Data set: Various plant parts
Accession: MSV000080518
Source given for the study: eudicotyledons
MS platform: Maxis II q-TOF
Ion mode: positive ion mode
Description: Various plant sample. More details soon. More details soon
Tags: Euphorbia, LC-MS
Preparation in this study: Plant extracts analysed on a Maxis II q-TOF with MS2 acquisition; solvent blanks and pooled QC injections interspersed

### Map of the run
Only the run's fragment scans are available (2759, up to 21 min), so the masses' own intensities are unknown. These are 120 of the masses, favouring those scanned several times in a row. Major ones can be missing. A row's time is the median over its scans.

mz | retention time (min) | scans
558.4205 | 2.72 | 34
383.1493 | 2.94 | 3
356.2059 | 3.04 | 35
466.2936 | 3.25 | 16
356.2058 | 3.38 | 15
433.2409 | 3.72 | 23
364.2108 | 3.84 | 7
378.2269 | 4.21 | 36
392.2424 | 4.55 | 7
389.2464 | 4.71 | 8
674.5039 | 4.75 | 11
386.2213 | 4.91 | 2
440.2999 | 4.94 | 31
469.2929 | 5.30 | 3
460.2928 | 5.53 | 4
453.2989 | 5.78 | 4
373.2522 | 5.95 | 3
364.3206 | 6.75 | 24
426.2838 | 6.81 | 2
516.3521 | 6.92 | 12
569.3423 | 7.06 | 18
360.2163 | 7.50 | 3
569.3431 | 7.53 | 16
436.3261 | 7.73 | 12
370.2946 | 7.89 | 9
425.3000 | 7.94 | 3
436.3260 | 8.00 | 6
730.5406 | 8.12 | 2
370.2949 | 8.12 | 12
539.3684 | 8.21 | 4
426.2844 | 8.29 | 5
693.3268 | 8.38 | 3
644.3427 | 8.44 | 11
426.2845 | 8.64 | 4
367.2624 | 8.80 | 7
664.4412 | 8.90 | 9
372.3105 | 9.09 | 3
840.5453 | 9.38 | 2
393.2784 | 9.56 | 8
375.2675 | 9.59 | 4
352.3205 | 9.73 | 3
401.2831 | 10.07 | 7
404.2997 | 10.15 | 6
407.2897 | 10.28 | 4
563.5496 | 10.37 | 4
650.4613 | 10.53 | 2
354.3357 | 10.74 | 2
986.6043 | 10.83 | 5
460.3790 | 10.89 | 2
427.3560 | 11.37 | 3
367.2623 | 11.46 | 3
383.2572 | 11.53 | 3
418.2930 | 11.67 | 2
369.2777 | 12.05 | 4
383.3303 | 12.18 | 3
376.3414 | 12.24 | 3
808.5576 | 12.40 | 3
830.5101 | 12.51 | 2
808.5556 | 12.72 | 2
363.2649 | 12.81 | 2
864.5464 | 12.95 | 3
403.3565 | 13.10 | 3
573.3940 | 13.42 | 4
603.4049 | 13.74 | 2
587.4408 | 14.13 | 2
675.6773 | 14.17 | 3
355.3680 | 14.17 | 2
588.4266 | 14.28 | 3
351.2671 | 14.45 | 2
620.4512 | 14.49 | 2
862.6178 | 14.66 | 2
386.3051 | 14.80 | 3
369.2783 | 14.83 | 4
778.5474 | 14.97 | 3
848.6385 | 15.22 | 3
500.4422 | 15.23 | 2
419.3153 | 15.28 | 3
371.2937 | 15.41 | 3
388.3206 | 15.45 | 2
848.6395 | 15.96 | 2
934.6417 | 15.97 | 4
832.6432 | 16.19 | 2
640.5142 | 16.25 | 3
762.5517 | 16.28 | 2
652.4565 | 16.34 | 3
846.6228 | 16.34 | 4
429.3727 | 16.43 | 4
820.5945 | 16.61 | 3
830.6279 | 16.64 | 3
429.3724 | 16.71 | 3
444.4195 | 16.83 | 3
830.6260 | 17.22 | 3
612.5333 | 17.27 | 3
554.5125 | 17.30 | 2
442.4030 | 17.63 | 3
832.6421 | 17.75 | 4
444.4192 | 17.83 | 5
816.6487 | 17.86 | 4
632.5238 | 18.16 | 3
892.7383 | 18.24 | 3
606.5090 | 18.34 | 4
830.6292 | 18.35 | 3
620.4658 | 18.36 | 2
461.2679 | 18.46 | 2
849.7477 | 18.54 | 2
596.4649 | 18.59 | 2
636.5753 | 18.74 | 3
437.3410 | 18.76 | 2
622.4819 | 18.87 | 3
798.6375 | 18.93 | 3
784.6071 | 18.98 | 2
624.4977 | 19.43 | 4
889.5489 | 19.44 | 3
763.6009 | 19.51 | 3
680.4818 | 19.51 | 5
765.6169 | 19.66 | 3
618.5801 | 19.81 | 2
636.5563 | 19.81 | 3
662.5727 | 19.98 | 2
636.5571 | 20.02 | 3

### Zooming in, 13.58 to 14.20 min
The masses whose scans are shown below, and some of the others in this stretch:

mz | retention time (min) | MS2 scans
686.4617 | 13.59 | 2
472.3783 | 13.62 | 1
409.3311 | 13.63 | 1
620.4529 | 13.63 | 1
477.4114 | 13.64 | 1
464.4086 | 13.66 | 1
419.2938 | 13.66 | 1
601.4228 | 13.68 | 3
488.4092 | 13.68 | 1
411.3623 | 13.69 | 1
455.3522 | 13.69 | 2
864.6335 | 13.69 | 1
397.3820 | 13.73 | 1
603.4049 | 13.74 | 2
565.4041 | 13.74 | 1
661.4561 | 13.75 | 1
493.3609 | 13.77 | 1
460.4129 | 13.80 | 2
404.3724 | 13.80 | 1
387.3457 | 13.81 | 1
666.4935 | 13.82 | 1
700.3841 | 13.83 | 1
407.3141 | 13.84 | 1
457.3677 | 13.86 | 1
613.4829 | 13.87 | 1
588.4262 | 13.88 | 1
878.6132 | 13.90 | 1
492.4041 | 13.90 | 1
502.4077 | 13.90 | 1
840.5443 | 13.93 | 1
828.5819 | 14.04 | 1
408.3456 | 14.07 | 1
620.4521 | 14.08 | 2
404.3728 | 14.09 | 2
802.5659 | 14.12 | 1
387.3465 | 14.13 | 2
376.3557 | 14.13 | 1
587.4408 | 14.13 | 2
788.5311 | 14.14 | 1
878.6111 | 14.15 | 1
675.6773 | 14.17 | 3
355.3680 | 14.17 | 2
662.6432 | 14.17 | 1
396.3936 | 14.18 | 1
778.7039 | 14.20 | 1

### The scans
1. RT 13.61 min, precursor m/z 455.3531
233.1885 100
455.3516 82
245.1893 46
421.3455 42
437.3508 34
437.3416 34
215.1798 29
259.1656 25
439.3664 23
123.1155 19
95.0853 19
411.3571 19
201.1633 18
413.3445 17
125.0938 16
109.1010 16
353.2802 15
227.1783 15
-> Ion formula probably C30H47O3+. A better scan would help confirm this.
Fragment ions:
m/z 455.3516 precursor
m/z 437.3416 C30H45O2+
m/z 245.1893 C17H25O+
m/z 233.1885 C16H25O+
m/z 227.1783 C17H23+
m/z 201.1633 C15H21+
m/z 109.1010 C8H13+
m/z 95.0853 C7H11+

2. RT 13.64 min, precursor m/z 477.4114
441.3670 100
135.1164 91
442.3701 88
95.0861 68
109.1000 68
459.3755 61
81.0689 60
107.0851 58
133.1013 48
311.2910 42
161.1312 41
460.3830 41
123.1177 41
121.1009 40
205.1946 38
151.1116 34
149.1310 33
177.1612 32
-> Composition C30H54NO3+; not identified further. The selected precursor is its M+1 isotope peak.

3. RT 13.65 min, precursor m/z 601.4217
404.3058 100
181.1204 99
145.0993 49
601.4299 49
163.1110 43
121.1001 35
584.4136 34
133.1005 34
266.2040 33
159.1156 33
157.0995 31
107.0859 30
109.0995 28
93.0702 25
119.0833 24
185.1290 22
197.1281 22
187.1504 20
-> Ion formula probably C40H57O4+. A better scan would help confirm this.

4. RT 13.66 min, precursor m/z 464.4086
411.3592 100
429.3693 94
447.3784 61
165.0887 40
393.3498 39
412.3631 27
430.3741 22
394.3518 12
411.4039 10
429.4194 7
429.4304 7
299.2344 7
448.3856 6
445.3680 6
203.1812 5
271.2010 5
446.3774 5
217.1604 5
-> Ion formula probably C29H54NO3+. Another ion of the same compound would help confirm this.
Fragment ions:
m/z 429.3693 C29H49O2+
m/z 411.3592 C29H47O+
m/z 393.3498 C29H45+

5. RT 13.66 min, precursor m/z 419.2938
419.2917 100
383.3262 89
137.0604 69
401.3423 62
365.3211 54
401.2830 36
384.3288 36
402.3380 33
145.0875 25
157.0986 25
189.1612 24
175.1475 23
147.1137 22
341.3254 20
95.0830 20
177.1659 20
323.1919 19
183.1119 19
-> Mass differences fit H2O to 401.2830.

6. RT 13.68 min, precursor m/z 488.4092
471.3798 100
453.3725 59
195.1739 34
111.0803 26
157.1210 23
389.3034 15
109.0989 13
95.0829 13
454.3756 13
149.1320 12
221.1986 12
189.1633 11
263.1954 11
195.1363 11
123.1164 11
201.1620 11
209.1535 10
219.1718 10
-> Composition C31H54NO3+; not identified further.
Fragment ions:
m/z 471.3798 C31H51O3+
m/z 453.3725 C31H49O2+
m/z 389.3034 C25H41O3+
m/z 209.1535 C13H21O2+
m/z 195.1739 C13H23O+
m/z 195.1363 C12H19O2+
m/z 189.1633 C14H21+
m/z 157.1210 C9H17O2+
m/z 111.0803 C7H11O+

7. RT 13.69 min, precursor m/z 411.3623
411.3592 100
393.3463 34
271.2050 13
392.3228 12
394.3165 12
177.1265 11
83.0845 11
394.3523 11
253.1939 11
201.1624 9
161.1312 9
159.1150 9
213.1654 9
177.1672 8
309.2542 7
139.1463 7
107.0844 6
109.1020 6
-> Ion formula probably C29H47O+.

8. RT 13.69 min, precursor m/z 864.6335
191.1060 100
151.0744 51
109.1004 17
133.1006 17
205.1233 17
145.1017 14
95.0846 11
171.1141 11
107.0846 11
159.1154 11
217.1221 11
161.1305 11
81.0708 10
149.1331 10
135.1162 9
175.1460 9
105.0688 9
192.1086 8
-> Fragments with one fitting formula: 109.1004 C8H13+, 107.0846 C8H11+, 105.0688 C8H9+, 95.0846 C7H11+.

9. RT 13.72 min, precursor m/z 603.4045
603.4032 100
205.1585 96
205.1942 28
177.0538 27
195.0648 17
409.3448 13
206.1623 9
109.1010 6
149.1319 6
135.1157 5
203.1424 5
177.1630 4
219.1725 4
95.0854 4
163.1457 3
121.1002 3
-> Fragments with one fitting formula: 109.1010 C8H13+. Candidate ion formulas, none certain: C39H55O5+, score 0.36.

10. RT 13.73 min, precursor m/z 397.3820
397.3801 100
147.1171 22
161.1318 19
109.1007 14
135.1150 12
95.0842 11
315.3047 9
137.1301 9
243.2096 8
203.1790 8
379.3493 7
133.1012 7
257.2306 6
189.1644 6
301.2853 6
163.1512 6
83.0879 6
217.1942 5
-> Composition C29H49+; not identified further.

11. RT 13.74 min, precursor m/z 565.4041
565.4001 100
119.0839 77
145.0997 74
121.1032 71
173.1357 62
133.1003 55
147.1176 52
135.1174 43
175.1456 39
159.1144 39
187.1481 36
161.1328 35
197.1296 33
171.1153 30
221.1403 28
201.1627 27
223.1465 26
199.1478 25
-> No confident match or formula.

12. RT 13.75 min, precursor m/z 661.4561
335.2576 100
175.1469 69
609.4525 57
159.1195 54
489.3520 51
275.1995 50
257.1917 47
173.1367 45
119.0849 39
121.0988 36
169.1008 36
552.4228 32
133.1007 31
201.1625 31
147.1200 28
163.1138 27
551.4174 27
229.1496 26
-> Fragments with one fitting formula: 169.1008 C13H13+, 119.0849 C9H11+.

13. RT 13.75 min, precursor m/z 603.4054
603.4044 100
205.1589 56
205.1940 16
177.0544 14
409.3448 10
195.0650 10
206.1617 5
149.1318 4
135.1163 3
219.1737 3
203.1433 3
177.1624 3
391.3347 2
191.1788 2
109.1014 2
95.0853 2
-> Unknown.

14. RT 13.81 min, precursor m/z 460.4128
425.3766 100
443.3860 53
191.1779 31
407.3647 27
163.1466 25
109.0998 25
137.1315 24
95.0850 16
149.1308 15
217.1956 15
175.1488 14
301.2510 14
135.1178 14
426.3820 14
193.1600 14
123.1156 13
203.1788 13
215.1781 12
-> C30H54NO2+; most likely C30H50O2 as [M+NH4]+. No structure assigned.
Fragment ions:
m/z 443.3860 C30H51O2+
m/z 425.3766 C30H49O+
m/z 407.3647 C30H47+
m/z 301.2510 C21H33O+
m/z 215.1781 C16H23+
m/z 203.1788 C15H23+
m/z 191.1779 C14H23+
m/z 163.1466 C12H19+
m/z 137.1315 C10H17+
m/z 109.0998 C8H13+
m/z 95.0850 C7H11+

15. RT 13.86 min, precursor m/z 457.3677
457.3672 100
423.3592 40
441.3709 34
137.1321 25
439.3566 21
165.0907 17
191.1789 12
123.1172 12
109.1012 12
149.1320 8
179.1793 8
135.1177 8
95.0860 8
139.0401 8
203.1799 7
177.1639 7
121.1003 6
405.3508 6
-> Composition C30H49O3+; not identified further.
Fragment ions:
m/z 457.3672 precursor
m/z 439.3566 C30H47O2+
m/z 191.1789 C14H23+
m/z 179.1793 C13H23+
m/z 177.1639 C13H21+
m/z 165.0907 C10H13O2+
m/z 137.1321 C10H17+
m/z 109.1012 C8H13+
m/z 95.0860 C7H11+

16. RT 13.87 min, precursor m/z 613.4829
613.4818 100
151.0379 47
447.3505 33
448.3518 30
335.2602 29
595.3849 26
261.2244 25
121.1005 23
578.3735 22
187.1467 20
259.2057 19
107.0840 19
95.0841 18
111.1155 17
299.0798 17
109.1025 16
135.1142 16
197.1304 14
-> Ion formula probably C39H65O5+.

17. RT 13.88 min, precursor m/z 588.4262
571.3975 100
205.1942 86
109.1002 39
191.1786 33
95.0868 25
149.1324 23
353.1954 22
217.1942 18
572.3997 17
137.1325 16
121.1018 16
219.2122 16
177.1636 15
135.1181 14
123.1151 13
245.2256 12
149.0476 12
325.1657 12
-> Mass differences fit NH3 to 571.3975. Fragments with one fitting formula: 137.1325 C10H17+, 109.1002 C8H13+.

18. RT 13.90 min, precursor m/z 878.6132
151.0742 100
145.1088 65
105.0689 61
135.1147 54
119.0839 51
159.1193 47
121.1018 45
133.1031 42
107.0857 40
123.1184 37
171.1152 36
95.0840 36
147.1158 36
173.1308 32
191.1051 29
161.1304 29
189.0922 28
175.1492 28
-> Fragments with one fitting formula: 107.0857 C8H11+, 105.0689 C8H9+.

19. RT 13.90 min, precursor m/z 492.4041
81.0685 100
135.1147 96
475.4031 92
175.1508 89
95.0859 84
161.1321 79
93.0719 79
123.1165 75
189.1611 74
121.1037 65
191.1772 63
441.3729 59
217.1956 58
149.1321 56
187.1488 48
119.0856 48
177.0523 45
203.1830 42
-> Composition C30H54NO4+; not identified further. Much of the strong signal is not assigned to this ion.

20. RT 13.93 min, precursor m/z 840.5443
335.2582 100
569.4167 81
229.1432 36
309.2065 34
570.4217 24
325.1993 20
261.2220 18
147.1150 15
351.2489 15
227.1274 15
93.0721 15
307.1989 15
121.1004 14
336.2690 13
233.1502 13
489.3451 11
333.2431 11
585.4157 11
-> Ion formula probably C45H78NO13+.
Fragment ions:
m/z 585.4157 C36H57O6+
m/z 569.4167 C36H57O5+
m/z 489.3451 C29H47NO5+•
m/z 336.2690 C24H34N+
m/z 335.2582 C21H35O3+
m/z 333.2431 C24H31N+•
m/z 325.1993 C18H29O5+
m/z 309.2065 C21H27NO+•
m/z 229.1432 C12H21O4+
m/z 227.1274 C12H19O4+

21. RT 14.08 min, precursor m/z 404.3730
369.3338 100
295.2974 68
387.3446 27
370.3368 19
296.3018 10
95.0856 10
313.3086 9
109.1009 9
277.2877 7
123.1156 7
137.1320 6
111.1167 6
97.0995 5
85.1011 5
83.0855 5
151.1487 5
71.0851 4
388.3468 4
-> A weak lead: MG 20:0, C23H46O4, [M+NH4]+.
Fragment ions:
m/z 387.3446 C23H47O4+
m/z 369.3338 C23H45O3+
m/z 313.3086 C20H41O2+
m/z 295.2974 C20H39O+
m/z 277.2877 C20H37+
m/z 137.1320 C10H17+
m/z 111.1167 C8H15+
m/z 109.1009 C8H13+
m/z 95.0856 C7H11+
m/z 85.1011 C6H13+
m/z 83.0855 C6H11+
m/z 71.0851 C5H11+

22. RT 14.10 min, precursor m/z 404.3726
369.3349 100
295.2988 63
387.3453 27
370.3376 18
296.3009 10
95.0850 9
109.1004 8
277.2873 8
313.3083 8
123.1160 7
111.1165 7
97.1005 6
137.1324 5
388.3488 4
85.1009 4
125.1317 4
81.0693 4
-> A weak lead: MG 20:0, C23H46O4, [M+NH4]+.
Fragment ions:
m/z 387.3453 C23H47O4+
m/z 369.3349 C23H45O3+
m/z 313.3083 C20H41O2+
m/z 295.2988 C20H39O+
m/z 277.2873 C20H37+
m/z 137.1324 C10H17+
m/z 111.1165 C8H15+
m/z 109.1004 C8H13+
m/z 97.1005 C7H13+
m/z 95.0850 C7H11+
m/z 85.1009 C6H13+

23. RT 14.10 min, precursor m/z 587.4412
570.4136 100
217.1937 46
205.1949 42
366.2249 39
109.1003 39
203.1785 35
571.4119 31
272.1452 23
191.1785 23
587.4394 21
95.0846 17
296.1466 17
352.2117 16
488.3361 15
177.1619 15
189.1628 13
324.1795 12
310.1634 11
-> Ion formula probably C35H59N2O5+.
Fragment ions:
m/z 587.4394 precursor
m/z 570.4136 C35H56NO5+
m/z 488.3361 C29H46NO5+
m/z 366.2249 C20H32NO5+
m/z 352.2117 C19H30NO5+
m/z 324.1795 C17H26NO5+
m/z 310.1634 C16H24NO5+
m/z 217.1937 C16H25+
m/z 205.1949 C15H25+
m/z 203.1785 C15H23+
m/z 191.1785 C14H23+
m/z 189.1628 C14H21+
m/z 109.1003 C8H13+
m/z 95.0846 C7H11+

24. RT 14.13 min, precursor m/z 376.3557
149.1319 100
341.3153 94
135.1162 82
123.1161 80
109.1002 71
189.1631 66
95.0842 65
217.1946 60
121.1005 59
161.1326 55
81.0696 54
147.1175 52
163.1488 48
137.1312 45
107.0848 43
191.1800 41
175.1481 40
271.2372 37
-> C25H46NO+; most likely C25H42O as [M+NH4]+. No structure assigned.
Fragment ions:
m/z 217.1946 C16H25+
m/z 189.1631 C14H21+
m/z 137.1312 C10H17+
m/z 109.1002 C8H13+
m/z 107.0848 C8H11+
m/z 95.0842 C7H11+
m/z 81.0696 C6H9+

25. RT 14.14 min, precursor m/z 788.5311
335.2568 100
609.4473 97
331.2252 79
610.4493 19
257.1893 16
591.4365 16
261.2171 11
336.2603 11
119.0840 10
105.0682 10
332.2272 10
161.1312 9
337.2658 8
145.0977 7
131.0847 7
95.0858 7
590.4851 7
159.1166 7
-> The fragments point to monogalactosyldiacylglycerol: MGDG 18:3_18:5, C45H70O10, [M+NH4]+.
Fragment ions:
m/z 609.4473 C39H61O5+
m/z 591.4365 C39H59O4+
m/z 335.2568 C21H35O3+
m/z 331.2252 C21H31O3+
m/z 257.1893 C18H25O+
m/z 159.1166 C12H15+
m/z 131.0847 C10H11+
m/z 95.0858 C7H11+

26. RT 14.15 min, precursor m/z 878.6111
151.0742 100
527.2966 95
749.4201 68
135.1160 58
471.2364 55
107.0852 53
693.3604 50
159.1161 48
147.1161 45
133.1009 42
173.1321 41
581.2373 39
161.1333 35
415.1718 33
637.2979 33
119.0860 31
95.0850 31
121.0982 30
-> Fragments with one fitting formula: 159.1161 C12H15+, 107.0852 C8H11+, 95.0850 C7H11+.

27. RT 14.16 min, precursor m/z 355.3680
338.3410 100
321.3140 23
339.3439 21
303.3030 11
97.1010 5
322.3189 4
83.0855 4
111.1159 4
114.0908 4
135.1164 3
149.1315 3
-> Ion formula probably C22H47N2O+.
Fragment ions:
m/z 338.3410 C22H44NO+
m/z 97.1010 C7H13+

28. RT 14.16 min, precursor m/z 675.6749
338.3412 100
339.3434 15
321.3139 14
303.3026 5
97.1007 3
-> Composition C44H87N2O2+; not identified further. Class: Fatty Acyls.
Fragment ions:
m/z 338.3412 C22H44NO+
m/z 321.3139 C22H41O+
m/z 303.3026 C22H39+

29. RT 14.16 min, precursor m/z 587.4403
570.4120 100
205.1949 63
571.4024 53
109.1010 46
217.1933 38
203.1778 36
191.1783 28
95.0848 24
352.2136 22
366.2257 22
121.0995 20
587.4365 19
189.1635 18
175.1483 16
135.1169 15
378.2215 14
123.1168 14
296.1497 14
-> Ion formula probably C35H59N2O5+.
Fragment ions:
m/z 587.4365 precursor
m/z 570.4120 C35H56NO5+
m/z 366.2257 C20H32NO5+
m/z 296.1497 C18H20N2O2+•
m/z 217.1933 C16H25+
m/z 205.1949 C15H25+
m/z 203.1778 C15H23+
m/z 191.1783 C14H23+
m/z 189.1635 C14H21+
m/z 109.1010 C8H13+
m/z 95.0848 C7H11+

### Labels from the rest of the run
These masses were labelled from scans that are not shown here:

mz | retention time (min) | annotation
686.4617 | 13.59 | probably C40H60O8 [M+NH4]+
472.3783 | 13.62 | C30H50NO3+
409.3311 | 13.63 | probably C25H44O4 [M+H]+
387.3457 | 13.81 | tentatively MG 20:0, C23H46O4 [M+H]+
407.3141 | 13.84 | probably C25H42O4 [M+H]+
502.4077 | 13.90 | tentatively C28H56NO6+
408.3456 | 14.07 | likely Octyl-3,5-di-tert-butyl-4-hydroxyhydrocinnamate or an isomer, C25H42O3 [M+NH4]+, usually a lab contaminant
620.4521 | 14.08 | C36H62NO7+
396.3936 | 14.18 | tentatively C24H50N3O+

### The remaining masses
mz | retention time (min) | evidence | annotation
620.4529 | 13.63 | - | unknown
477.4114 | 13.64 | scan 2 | perhaps an isotope peak of C30H54NO3+
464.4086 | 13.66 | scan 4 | tentatively C29H54NO3+
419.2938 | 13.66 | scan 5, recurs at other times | unknown (perhaps background, or a peak's tail)
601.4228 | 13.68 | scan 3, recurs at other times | tentatively C40H57O4+ (perhaps background, or a peak's tail)
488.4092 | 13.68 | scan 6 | C31H54NO3+
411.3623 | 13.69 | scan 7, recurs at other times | tentatively C29H47O+ (perhaps background, or a peak's tail)
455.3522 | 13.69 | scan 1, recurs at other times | tentatively C30H47O3+ (perhaps background, or a peak's tail)
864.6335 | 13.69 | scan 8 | unknown
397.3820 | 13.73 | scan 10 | probably C29H49+
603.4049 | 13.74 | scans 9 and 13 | unknown
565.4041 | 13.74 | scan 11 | unknown
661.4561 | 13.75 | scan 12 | unknown
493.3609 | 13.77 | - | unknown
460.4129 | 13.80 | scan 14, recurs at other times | probably C30H50O2 [M+NH4]+ (perhaps background, or a peak's tail)
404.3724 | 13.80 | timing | probably [M+NH4]+ of the molecule that gives 387.3457 (tentatively MG 20:0)
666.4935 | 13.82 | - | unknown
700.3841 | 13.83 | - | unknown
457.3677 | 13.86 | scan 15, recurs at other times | C30H49O3+ (perhaps background, or a peak's tail)
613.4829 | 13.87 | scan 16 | tentatively C39H65O5+
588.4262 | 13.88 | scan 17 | unknown
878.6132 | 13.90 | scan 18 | unknown
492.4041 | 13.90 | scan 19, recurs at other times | probably C30H54NO4+ (the spectrum may be mixed) (perhaps background, or a peak's tail)
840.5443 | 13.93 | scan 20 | tentatively C45H78NO13+
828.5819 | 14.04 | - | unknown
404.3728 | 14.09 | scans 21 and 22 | tentatively MG 20:0, C23H46O4 [M+NH4]+
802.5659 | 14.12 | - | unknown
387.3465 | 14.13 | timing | probably [M+H]+ of the molecule that gives 404.3728 (tentatively MG 20:0)
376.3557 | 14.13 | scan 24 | probably C25H42O [M+NH4]+
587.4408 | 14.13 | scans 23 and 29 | tentatively C35H59N2O5+
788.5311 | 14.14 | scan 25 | MGDG 18:3_18:5, C45H70O10 [M+NH4]+
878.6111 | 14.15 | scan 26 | unknown
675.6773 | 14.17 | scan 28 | C44H87N2O2+
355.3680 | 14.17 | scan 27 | tentatively C22H47N2O+
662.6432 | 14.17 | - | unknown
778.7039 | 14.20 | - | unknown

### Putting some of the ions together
- At 13.81 min, 2 masses probably come from one molecule, tentatively MG 20:0 (C23H46O4): 387.3457 [M+H]+ and 404.3724 [M+NH4]+.
- At 14.09 min, 2 masses probably come from one molecule, tentatively MG 20:0 (C23H46O4): 404.3728 [M+NH4]+ and 387.3465 [M+H]+.